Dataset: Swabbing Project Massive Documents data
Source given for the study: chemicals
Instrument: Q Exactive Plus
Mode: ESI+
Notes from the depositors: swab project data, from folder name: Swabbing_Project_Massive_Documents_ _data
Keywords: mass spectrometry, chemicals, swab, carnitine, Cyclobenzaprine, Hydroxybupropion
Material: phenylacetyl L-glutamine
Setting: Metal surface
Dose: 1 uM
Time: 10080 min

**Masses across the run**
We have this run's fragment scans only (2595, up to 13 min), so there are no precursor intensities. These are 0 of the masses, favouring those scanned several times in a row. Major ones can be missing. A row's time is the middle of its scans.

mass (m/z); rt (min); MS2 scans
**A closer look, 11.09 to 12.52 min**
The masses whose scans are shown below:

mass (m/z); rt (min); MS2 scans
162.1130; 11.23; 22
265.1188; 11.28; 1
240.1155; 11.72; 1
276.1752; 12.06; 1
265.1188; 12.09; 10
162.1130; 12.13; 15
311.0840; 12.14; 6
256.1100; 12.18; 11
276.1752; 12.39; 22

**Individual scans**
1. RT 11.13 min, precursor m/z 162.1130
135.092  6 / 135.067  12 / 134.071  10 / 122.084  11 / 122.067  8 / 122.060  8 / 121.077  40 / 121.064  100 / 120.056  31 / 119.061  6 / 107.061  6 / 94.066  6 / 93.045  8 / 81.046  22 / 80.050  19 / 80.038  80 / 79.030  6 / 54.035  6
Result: Formula: undetermined. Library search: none.

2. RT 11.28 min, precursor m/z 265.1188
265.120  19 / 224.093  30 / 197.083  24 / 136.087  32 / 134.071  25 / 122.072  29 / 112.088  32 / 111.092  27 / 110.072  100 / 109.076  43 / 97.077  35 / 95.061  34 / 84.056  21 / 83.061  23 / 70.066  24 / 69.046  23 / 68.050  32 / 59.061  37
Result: Ion formula probably C13H17N2O4+. This scan alone may not settle the call. Estimated probability 0.77.
Peak assignments: 265.120 = C13H17N2O4+ (precursor) | 224.093 = C11H14NO4+ loss of C2H3N | 122.072 = C8H10O+• | 111.092 = C6H11N2+ | 109.076 = C6H9N2+ | 97.077 = C5H9N2+ | 95.061 = C5H7N2+ | 83.061 = C4H7N2+ | 70.066 = C4H8N+ | 69.046 = C3H5N2+ | 68.050 = C4H6N+ | 59.061 = C2H7N2+

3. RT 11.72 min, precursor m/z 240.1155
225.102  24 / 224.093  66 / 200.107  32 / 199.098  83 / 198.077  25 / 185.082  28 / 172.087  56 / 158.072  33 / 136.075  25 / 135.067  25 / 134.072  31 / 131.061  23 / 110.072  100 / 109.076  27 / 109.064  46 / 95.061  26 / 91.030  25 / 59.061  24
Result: Ion formula probably C13H19ClNO+. This scan alone may not settle the call.

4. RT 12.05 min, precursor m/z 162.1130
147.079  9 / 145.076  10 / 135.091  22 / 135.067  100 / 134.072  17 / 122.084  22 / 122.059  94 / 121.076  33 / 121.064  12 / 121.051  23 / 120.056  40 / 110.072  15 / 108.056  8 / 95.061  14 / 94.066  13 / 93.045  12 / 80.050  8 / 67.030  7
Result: Ion formula C7H16NO3+; adduct and structure open. This scan alone may not settle the call.

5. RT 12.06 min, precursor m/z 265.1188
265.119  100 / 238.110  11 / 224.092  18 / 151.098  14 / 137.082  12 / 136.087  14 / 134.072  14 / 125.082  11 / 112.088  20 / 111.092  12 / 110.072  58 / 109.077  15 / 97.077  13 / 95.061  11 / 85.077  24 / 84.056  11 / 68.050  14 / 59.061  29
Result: Ion formula probably C13H17N2O4+. This scan alone may not settle the call. Estimated probability 0.85.
Peak assignments: 265.119 = C13H17N2O4+ (precursor) | 224.092 = C11H14NO4+ loss of C2H3N | 137.082 = C5H13O4+ | 134.072 = C9H10O+• | 111.092 = C6H11N2+ | 109.077 = C6H9N2+ | 97.077 = C5H9N2+ | 95.061 = C5H7N2+ | 85.077 = C4H9N2+ | 68.050 = C4H6N+ | 59.061 = C2H7N2+

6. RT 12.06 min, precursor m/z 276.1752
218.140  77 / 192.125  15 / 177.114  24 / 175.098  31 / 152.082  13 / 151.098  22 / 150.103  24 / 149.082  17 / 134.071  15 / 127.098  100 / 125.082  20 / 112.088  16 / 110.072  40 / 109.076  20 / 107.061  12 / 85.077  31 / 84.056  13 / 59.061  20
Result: Low-mass fragments fit 85.077 C4H9N2+, 59.061 C2H7N2+. Formula: undetermined. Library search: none.

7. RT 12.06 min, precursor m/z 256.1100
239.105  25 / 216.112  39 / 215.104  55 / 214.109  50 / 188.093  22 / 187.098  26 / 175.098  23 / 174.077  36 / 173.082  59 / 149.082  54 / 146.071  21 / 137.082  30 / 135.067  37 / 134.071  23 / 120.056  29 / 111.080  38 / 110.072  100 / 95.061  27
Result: Likely magnesium adduct ion: MgC18H16+. Estimated probability 0.51.

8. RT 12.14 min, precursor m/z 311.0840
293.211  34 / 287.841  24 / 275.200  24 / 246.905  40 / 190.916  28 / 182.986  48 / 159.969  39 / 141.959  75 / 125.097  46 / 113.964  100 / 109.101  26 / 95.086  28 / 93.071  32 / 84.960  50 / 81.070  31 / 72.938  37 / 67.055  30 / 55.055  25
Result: Low-mass fragments fit 109.101 C8H13+, 95.086 C7H11+, 93.071 C7H9+, 81.070 C6H9+, 67.055 C5H7+, 55.055 C4H7+. Formula: undetermined. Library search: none.

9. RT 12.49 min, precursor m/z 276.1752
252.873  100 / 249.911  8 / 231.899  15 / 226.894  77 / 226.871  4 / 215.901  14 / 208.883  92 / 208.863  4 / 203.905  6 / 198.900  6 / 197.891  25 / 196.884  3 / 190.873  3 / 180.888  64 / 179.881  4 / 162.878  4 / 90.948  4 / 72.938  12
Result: Ion formula probably C20H22N+. Much of the strong signal is not assigned to this ion.

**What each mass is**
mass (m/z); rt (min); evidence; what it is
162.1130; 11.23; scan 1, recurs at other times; unknown (perhaps background, or a peak's tail)
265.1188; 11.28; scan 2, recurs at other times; tentatively C13H17N2O4+ (perhaps background, or a peak's tail)
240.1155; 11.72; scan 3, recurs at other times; tentatively C13H19ClNO+ (perhaps background, or a peak's tail)
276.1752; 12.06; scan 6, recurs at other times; unknown (perhaps background, or a peak's tail)
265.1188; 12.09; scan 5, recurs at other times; tentatively C13H17N2O4+ (perhaps background, or a peak's tail)
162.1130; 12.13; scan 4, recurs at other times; probably C7H16NO3+ (perhaps background, or a peak's tail)
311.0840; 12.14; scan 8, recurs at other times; unknown (perhaps background, or a peak's tail)
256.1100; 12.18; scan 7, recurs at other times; probably a magnesium adduct ion (perhaps background, or a peak's tail)
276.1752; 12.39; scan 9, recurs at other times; tentatively C20H22N+ (the spectrum may be mixed) (perhaps background, or a peak's tail)